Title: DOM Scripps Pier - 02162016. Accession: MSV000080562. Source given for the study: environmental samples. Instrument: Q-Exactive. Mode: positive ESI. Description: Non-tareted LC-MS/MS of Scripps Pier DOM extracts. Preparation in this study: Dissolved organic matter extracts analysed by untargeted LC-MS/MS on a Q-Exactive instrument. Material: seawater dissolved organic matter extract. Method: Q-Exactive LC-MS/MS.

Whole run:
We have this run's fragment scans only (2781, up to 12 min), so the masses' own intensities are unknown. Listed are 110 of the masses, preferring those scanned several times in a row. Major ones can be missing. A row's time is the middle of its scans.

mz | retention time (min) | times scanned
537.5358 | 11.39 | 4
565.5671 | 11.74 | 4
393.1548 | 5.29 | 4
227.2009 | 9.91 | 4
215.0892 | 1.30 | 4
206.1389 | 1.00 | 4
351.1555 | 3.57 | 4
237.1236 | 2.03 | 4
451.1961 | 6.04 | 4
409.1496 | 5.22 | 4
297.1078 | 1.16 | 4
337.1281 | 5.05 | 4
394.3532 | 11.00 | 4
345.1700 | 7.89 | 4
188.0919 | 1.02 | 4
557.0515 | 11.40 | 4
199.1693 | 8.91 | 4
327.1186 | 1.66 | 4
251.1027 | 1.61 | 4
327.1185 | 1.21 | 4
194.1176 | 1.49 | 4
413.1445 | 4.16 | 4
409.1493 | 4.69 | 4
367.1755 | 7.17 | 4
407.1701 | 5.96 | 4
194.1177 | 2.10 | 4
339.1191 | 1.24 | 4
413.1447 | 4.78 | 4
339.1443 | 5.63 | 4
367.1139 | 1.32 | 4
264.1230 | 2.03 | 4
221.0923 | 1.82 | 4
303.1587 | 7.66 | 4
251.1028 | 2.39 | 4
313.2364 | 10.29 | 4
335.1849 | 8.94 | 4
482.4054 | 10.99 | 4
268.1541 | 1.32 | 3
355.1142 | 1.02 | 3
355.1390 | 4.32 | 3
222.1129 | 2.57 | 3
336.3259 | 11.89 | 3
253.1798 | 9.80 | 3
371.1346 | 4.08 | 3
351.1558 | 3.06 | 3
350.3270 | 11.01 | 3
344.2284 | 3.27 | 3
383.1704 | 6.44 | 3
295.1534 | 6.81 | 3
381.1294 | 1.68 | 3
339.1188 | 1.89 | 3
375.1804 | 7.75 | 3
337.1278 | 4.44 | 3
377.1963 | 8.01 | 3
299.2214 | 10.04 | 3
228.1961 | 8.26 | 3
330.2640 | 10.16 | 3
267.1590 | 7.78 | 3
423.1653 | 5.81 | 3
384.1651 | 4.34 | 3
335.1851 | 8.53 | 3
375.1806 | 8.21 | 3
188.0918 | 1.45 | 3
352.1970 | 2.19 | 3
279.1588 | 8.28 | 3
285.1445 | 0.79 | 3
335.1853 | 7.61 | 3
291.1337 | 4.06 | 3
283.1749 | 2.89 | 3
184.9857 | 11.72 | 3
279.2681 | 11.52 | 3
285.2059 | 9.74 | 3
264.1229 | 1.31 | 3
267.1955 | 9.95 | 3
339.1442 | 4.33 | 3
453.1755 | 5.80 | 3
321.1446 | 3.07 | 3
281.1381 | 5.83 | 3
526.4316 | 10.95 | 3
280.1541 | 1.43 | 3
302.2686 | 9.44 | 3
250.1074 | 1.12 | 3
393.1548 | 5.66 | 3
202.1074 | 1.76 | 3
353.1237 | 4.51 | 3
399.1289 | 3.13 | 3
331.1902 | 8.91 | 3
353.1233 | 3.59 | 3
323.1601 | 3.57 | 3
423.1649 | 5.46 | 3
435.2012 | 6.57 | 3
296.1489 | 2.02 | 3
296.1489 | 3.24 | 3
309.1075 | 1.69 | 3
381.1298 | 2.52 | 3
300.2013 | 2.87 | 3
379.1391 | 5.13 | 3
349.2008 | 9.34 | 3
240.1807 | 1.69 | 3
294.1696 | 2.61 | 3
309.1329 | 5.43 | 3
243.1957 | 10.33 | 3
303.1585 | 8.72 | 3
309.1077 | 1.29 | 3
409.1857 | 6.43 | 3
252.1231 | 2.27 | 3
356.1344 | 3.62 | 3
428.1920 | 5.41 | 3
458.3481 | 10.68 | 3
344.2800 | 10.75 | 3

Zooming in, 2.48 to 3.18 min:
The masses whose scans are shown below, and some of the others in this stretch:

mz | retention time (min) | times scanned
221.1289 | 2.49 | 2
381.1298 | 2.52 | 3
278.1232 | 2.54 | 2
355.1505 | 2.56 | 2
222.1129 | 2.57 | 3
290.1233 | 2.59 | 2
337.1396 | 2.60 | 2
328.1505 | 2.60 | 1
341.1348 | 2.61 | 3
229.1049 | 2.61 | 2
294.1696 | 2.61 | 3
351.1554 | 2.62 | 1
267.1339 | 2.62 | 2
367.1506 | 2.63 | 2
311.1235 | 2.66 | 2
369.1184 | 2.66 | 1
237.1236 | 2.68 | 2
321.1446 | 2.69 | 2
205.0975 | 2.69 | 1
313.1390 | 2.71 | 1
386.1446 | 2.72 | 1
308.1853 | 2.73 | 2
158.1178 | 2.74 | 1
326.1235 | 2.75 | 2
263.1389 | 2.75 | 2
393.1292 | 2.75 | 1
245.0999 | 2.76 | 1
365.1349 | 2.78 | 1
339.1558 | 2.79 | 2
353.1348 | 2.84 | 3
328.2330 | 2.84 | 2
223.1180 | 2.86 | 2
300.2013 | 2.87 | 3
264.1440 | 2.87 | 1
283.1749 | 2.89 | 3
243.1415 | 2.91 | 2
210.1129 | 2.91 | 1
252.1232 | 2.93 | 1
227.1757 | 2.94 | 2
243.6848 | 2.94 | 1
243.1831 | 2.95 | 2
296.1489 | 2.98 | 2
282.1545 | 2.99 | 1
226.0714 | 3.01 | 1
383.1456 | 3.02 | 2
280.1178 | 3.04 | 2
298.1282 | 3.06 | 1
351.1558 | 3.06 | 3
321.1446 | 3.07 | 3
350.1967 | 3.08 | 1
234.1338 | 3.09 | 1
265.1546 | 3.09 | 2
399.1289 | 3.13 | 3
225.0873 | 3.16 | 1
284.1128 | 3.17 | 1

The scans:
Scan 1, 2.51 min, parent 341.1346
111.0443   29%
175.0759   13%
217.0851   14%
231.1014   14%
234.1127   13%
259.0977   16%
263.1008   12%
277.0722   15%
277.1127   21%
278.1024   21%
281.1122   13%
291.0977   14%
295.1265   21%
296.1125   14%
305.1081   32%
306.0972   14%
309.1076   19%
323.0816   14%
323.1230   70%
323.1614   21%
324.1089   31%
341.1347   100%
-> Composition C15H21N2O7+; not identified further.
Peak assignments:
  341.1347: C15H21N2O7+ (precursor)
  324.1089: C15H18NO7+ (loss of NH3)
  309.1076: C14H17N2O6+ (loss of CH4O)
  306.0972: C15H16NO6+ (loss of H2O + NH3)
  296.1125: C14H18NO6+ (loss of CH3NO)
  291.0977: C14H15N2O5+
  278.1024: C14H16NO5+ (loss of CH5NO2)
  234.1127: C13H16NO3+
  231.1014: C14H15O3+
  175.0759: C11H11O2+
  111.0443: C6H7O2+

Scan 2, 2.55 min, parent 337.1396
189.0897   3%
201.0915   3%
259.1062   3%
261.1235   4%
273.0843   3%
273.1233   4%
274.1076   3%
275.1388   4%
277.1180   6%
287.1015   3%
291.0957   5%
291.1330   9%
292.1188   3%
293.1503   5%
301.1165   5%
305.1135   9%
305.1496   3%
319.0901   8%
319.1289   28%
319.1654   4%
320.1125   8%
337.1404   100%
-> Ion formula probably C16H21N2O6+.
Peak assignments:
  337.1404: C16H21N2O6+ (precursor)
  320.1125: C16H18NO6+ (loss of NH3)
  319.1289: C16H19N2O5+ (loss of H2O)
  305.1135: C15H17N2O5+ (loss of CH4O)
  293.1503: C15H21N2O4+ (loss of CO2)
  292.1188: C15H18NO5+ (loss of CH3NO)
  277.1180: C14H17N2O4+ (loss of C2H4O2)
  275.1388: C15H19N2O3+ (loss of CH2O3)
  274.1076: C15H16NO4+ (loss of CH5NO2)
  273.1233: C15H17N2O3+ (loss of CH2O2 + H2O)
  261.1235: C14H17N2O3+ (loss of C2H4O3)
  259.1062: C11H17NO6+•
  201.0915: C13H13O2+

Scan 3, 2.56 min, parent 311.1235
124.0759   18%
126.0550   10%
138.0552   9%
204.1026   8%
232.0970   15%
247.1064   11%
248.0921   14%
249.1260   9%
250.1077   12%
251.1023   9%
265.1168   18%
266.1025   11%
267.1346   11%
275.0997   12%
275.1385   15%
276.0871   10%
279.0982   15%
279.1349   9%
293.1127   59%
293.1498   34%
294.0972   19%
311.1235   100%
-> [M+H]+ of C14H18N2O6; a weak lead is NC(=O)CCC(NC(Cc1ccc(O)cc1)C(=O)O)C(=O)O or something close to it. Likely class: Carboxylic acids and derivatives. This scan alone may not settle the call.
Peak assignments:
  311.1235: C14H19N2O6+ (precursor)
  294.0972: C14H16NO6+ (loss of NH3)
  293.1127: C14H17N2O5+ (loss of H2O)
  279.0982: C13H15N2O5+ (loss of CH4O)
  276.0871: C14H14NO5+ (loss of H2O + NH3)
  267.1346: C13H19N2O4+ (loss of CO2)
  266.1025: C13H16NO5+ (loss of CH3NO)
  251.1023: C12H15N2O4+ (loss of C2H4O2)
  250.1077: C13H16NO4+ (loss of CH3NO2)
  248.0921: C13H14NO4+ (loss of CH5NO2)
  232.0970: C13H14NO3+ (loss of CH5NO3)
  204.1026: C12H14NO2+
  138.0552: C7H8NO2+
  126.0550: C6H8NO2+
  124.0759: C7H10NO+
Chance of each structure for C14H18N2O6 [M+H]+:
  0.16 NC(=O)CCC(NC(Cc1ccc(O)cc1)C(=O)O)C(=O)O
  0.84 other

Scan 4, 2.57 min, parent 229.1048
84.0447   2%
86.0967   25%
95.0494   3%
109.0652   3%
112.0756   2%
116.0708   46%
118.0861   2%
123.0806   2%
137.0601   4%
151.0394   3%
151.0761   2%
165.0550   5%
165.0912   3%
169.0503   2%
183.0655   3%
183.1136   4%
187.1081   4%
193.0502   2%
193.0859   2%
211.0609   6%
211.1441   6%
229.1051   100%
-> Small ions: 86.0967 C5H12N+. Commonly read as 86.0967 (leucine or isoleucine immonium), though other structures fit.

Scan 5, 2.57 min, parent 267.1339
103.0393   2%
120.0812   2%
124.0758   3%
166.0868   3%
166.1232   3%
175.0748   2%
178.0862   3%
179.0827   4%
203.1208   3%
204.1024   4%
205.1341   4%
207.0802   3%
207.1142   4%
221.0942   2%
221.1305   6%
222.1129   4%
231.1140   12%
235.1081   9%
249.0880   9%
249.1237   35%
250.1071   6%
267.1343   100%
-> Ion C13H19N2O4+, likely [M+H]+ of C13H18N2O4; structure open.
Peak assignments:
  267.1343: C13H19N2O4+ (precursor)
  250.1071: C13H16NO4+ (loss of NH3)
  249.1237: C13H17N2O3+ (loss of H2O)
  235.1081: C12H15N2O3+ (loss of CH4O)
  231.1140: C13H15N2O2+ (loss of 2 H2O)
  222.1129: C12H16NO3+ (loss of CH3NO)
  205.1341: C12H17N2O+ (loss of CH2O3)
  204.1024: C12H14NO2+ (loss of CH5NO2)
  179.0827: C9H11N2O2+ (loss of C4H8O2)
  178.0862: C10H12NO2+ (loss of C3H7NO2)
  175.0748: C11H11O2+ (loss of C2H8N2O2)
  166.1232: C10H16NO+
  166.0868: C9H12NO2+
  124.0758: C7H10NO+
  120.0812: C8H10N+
  103.0393: C4H7O3+

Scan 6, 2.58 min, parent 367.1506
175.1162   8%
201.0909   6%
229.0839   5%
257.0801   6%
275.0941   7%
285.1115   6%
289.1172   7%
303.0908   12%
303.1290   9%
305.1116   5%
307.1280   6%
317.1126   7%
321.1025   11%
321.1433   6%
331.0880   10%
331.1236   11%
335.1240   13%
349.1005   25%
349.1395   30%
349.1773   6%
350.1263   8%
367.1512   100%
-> Precursor loses H2O to 349.1395, CH4O to 335.1240.

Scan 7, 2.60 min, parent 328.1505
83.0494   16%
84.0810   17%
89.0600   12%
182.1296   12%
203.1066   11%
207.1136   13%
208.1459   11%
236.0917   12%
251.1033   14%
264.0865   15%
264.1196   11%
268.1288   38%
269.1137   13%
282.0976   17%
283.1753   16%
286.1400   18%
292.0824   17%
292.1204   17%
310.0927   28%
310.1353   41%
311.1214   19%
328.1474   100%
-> Precursor loses C2H2O to 286.1400, C2H4O2 to 268.1288. Small ions: 89.0600 C4H9O2+, 84.0810 C5H10N+, 83.0494 C5H7O+. Commonly read as 89.0600 (polyethylene glycol unit), 84.0810 (lysine or pipecolate immonium), though other structures fit.

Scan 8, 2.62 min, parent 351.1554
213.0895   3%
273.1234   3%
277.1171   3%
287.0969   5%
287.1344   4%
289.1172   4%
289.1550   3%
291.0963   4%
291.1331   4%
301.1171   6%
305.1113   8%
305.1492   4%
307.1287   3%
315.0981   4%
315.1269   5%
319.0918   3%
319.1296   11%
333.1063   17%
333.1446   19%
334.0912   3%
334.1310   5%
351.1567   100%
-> Ion formula probably C17H23N2O6+.

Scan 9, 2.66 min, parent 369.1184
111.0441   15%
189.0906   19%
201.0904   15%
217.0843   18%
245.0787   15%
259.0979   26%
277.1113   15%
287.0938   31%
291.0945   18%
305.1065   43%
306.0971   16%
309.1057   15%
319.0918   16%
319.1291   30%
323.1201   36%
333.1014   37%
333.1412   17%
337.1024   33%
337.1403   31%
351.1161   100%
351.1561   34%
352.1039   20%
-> Ion formula probably C17H21O9+. This scan alone may not settle the call.

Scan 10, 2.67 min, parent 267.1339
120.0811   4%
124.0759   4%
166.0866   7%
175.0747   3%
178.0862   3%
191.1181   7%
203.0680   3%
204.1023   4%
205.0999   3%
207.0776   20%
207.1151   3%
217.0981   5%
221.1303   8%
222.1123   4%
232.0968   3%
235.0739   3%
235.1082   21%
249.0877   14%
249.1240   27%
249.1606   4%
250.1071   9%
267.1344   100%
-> Ion C13H19N2O4+, likely [M+H]+ of C13H18N2O4; structure open.
Peak assignments:
  267.1344: C13H19N2O4+ (precursor)
  250.1071: C13H16NO4+ (loss of NH3)
  249.1240: C13H17N2O3+ (loss of H2O)
  235.1082: C12H15N2O3+ (loss of CH4O)
  232.0968: C13H14NO3+ (loss of H2O + NH3)
  222.1123: C12H16NO3+ (loss of CH3NO)
  217.0981: C12H13N2O2+
  207.0776: C10H11N2O3+ (loss of C3H8O)
  204.1023: C12H14NO2+ (loss of CH5NO2)
  191.1181: C11H15N2O+ (loss of C2H4O3)
  178.0862: C10H12NO2+ (loss of C3H7NO2)
  175.0747: C11H11O2+ (loss of C2H8N2O2)
  166.0866: C9H12NO2+
  124.0759: C7H10NO+
  120.0811: C8H10N+

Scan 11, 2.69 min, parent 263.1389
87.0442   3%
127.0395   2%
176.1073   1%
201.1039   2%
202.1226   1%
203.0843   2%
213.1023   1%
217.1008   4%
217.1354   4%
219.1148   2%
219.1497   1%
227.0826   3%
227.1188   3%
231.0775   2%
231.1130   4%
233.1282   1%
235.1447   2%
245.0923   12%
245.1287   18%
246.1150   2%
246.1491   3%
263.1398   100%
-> Composition C14H19N2O3+; not identified further. Possibly formed in the source.

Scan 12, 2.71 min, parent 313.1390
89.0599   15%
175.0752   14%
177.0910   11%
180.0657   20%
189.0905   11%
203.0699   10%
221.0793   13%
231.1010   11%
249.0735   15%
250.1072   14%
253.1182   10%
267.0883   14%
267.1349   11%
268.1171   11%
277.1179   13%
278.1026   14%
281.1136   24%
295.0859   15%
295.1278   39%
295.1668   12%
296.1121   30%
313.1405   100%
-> Composition C14H21N2O6+; not identified further.
Peak assignments:
  313.1405: C14H21N2O6+ (precursor)
  281.1136: C13H17N2O5+ (loss of CH4O)
  278.1026: C14H16NO5+ (loss of H2O + NH3)
  277.1179: C14H17N2O4+ (loss of 2 H2O)
  267.1349: C13H19N2O4+ (loss of CH2O2)
  253.1182: C12H17N2O4+ (loss of C2H4O2)
  250.1072: C13H16NO4+ (loss of CH5NO2)
  203.0699: C12H11O3+
  189.0905: C12H13O2+
  180.0657: C9H10NO3+
  177.0910: C11H13O2+
  175.0752: C11H11O2+
  89.0599: C4H9O2+

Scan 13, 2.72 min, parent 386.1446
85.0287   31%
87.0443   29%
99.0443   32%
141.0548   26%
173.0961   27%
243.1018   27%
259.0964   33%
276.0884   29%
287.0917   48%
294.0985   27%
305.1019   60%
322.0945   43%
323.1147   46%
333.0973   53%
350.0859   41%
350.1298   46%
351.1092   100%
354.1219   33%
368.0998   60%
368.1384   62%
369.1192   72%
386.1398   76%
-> Precursor loses NH3 to 369.1192. Small ions: 141.0548 C7H9O3+, 99.0443 C5H7O2+, 87.0443 C4H7O2+, 85.0287 C4H5O2+.

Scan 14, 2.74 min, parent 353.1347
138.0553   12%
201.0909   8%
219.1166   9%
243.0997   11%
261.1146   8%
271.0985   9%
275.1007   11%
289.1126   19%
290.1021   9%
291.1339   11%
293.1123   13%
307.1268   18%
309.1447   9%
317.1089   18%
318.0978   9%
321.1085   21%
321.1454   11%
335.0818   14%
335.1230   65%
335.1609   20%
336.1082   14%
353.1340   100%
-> Ion formula probably C16H21N2O7+.
Peak assignments:
  353.1340: C16H21N2O7+ (precursor)
  336.1082: C16H18NO7+ (loss of NH3)
  335.1230: C16H19N2O6+ (loss of H2O)
  321.1085: C15H17N2O6+ (loss of CH4O)
  318.0978: C16H16NO6+ (loss of H2O + NH3)
  309.1447: C15H21N2O5+ (loss of CO2)
  291.1339: C15H19N2O4+ (loss of CH2O3)
  290.1021: C15H16NO5+ (loss of CH5NO2)
  275.1007: C11H17NO7+•
  201.0909: C13H13O2+
  138.0553: C7H8NO2+

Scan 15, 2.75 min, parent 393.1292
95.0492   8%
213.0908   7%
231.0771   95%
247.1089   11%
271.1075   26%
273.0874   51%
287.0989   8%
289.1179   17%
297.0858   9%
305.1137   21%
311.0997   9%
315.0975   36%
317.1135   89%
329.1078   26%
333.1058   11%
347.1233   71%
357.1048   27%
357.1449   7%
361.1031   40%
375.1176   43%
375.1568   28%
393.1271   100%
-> Precursor loses CH4O to 361.1031, CH2O2 to 347.1233, C6H10O5 to 231.0771. Small ions: 95.0492 C6H7O+.

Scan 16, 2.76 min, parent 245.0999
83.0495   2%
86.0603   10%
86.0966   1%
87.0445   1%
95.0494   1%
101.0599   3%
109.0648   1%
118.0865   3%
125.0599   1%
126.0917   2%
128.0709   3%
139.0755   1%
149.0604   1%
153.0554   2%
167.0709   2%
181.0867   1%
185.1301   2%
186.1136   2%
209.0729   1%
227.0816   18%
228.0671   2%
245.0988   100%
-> Composition C9H18NaO6+; not identified further. This ion alone may not settle the call.

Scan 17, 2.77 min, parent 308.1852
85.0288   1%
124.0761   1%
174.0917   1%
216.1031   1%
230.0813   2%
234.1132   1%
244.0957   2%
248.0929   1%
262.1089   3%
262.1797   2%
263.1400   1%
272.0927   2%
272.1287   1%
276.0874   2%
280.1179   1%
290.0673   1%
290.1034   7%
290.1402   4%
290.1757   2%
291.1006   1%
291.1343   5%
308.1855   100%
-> Precursor loses H2O to 290.1757, CH2O2 to 262.1797. Small ions: 124.0761 C7H10NO+, 85.0288 C4H5O2+.

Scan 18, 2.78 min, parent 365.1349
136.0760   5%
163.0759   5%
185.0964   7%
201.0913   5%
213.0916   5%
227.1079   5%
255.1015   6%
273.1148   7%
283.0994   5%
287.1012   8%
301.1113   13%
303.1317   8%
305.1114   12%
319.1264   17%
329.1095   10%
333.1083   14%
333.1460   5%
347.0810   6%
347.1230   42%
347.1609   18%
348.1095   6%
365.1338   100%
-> Ion formula probably C17H21N2O7+.

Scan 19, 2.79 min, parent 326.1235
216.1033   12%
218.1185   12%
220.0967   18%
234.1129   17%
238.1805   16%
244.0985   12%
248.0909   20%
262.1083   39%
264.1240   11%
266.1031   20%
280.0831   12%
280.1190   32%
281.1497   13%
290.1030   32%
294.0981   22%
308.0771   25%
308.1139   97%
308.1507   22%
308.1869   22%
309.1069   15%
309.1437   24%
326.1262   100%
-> Ion C15H20NO7+, likely [M+H]+ of C15H19NO7; structure open.
Peak assignments:
  326.1262: C15H20NO7+ (precursor)
  308.1139: C15H18NO6+ (loss of H2O)
  294.0981: C14H16NO6+ (loss of CH4O)
  290.1030: C15H16NO5+ (loss of 2 H2O)
  280.1190: C14H18NO5+ (loss of CH2O2)
  266.1031: C13H16NO5+ (loss of C2H4O2)
  264.1240: C14H18NO4+ (loss of CH2O3)
  262.1083: C14H16NO4+ (loss of CH2O2 + H2O)
  234.1129: C13H16NO3+ (loss of C2H4O4)
  220.0967: C12H14NO3+
  218.1185: C13H16NO2+

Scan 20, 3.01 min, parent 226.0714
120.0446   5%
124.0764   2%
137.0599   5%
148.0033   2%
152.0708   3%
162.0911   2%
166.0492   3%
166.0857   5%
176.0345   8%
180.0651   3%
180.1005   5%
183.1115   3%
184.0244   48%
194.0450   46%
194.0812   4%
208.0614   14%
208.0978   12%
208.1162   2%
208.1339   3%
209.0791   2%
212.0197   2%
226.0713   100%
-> Composition C10H12NO5+; not identified further.
Peak assignments:
  226.0713: C10H12NO5+ (precursor)
  208.0614: C10H10NO4+ (loss of H2O)
  194.0450: C9H8NO4+ (loss of CH4O)
  184.0244: C7H6NO5+ (loss of C3H6)
  180.0651: C9H10NO3+ (loss of CH2O2)
  176.0345: C9H6NO3+
  166.0492: C8H8NO3+ (loss of C2H4O2)
  152.0708: C8H10NO2+ (loss of C2H2O3)
  137.0599: C8H9O2+ (loss of C2H3NO3)
  124.0764: C7H10NO+
  120.0446: C7H6NO+

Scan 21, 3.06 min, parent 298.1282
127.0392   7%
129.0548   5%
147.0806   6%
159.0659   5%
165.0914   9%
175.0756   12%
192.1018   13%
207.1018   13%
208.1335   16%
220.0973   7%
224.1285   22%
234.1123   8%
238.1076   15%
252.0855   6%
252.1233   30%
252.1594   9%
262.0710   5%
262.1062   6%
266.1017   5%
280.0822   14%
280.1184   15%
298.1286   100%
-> Ion C14H20NO6+, likely [M+H]+ of C14H19NO6; structure open.
Peak assignments:
  298.1286: C14H20NO6+ (precursor)
  280.1184: C14H18NO5+ (loss of H2O)
  266.1017: C13H16NO5+ (loss of CH4O)
  252.1233: C13H18NO4+ (loss of CH2O2)
  238.1076: C12H16NO4+ (loss of C2H4O2)
  234.1123: C13H16NO3+ (loss of CH2O2 + H2O)
  224.1285: C12H18NO3+ (loss of C2H2O3)
  220.0973: C12H14NO3+ (loss of C2H6O3)
  208.1335: C12H18NO2+ (loss of C2H2O4)
  207.1018: C12H15O3+ (loss of C2H5NO3)
  192.1018: C11H14NO2+
  175.0756: C11H11O2+
  165.0914: C10H13O2+
  159.0659: C7H11O4+
  147.0806: C10H11O+
  129.0548: C6H9O3+
  127.0392: C6H7O3+

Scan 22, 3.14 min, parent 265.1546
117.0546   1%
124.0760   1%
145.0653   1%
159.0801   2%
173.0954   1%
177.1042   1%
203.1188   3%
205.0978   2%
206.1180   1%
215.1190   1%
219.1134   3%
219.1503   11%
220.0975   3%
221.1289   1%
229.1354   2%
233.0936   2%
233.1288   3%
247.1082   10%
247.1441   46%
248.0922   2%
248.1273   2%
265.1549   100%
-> Composition C14H21N2O3+; not identified further.
Peak assignments:
  265.1549: C14H21N2O3+ (precursor)
  247.1441: C14H19N2O2+ (loss of H2O)
  233.1288: C13H17N2O2+ (loss of CH4O)
  220.0975: C12H14NO3+ (loss of C2H7N)
  219.1503: C13H19N2O+ (loss of CH2O2)
  219.1134: C12H15N2O2+ (loss of C2H6O)
  203.1188: C12H15N2O+ (loss of C2H6O2)

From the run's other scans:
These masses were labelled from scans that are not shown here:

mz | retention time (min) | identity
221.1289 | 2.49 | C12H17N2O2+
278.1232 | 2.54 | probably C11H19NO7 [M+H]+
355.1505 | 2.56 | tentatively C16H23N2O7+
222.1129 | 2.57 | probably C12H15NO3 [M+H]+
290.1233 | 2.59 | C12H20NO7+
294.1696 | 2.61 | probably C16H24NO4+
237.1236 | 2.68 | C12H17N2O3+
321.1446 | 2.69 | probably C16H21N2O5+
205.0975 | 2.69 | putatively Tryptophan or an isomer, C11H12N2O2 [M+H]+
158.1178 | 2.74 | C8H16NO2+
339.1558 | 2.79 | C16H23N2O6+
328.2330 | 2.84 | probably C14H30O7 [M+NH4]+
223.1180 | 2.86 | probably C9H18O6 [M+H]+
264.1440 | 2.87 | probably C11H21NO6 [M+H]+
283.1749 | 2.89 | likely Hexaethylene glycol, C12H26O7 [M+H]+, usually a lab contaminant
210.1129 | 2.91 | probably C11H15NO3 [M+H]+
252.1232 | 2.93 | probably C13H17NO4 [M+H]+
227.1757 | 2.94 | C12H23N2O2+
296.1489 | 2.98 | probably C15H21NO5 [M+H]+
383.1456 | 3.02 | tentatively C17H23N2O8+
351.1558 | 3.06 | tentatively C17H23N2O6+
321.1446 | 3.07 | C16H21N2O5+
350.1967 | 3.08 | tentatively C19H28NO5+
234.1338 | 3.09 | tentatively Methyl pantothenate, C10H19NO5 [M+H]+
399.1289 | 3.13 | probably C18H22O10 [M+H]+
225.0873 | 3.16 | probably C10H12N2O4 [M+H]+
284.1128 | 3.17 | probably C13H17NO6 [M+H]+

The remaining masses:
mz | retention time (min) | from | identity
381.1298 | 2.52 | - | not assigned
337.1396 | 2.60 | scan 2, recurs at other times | tentatively C16H21N2O6+ (perhaps background, or a peak's tail)
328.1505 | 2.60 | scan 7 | not assigned
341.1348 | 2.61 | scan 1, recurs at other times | C15H21N2O7+ (perhaps background, or a peak's tail)
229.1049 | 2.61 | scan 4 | not assigned
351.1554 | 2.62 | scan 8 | tentatively C17H23N2O6+
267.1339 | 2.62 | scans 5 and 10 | probably C13H18N2O4 [M+H]+
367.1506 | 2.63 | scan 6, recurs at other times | not assigned (perhaps background, or a peak's tail)
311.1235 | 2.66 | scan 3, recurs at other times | tentatively NC(=O)CCC(NC(Cc1ccc(O)cc1)C(=O)O)C(=O)O or an isomer, C14H18N2O6 [M+H]+ (perhaps background, or a peak's tail)
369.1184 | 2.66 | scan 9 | tentatively C17H21O9+
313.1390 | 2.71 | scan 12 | C14H21N2O6+
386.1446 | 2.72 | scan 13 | not assigned
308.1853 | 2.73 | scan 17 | not assigned
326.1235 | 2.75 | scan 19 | probably C15H19NO7 [M+H]+
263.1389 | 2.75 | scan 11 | probably C14H19N2O3+
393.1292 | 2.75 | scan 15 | not assigned
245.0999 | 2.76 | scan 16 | probably C9H18NaO6+
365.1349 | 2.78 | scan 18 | tentatively C17H21N2O7+
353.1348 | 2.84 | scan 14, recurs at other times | tentatively C16H21N2O7+ (perhaps background, or a peak's tail)
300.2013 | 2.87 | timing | probably [M+NH4]+ of the molecule that gives 283.1749 (likely Hexaethylene glycol), usually a lab contaminant
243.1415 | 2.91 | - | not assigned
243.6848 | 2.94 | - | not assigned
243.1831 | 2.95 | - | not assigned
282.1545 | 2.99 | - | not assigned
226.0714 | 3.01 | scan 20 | C10H12NO5+
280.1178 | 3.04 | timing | probably [M+H-H2O]+ of the molecule that gives 298.1282 (C14H19NO6)
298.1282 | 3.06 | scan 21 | probably C14H19NO6 [M+H]+
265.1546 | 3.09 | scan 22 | C14H21N2O3+

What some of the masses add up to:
- At 2.89 min, 2 masses probably come from one molecule, likely Hexaethylene glycol (C12H26O7), usually a lab contaminant: 283.1749 [M+H]+ and 300.2013 [M+NH4]+.
- At 3.06 min, 2 masses probably come from one molecule, C14H19NO6: 298.1282 [M+H]+ and 280.1178 [M+H-H2O]+.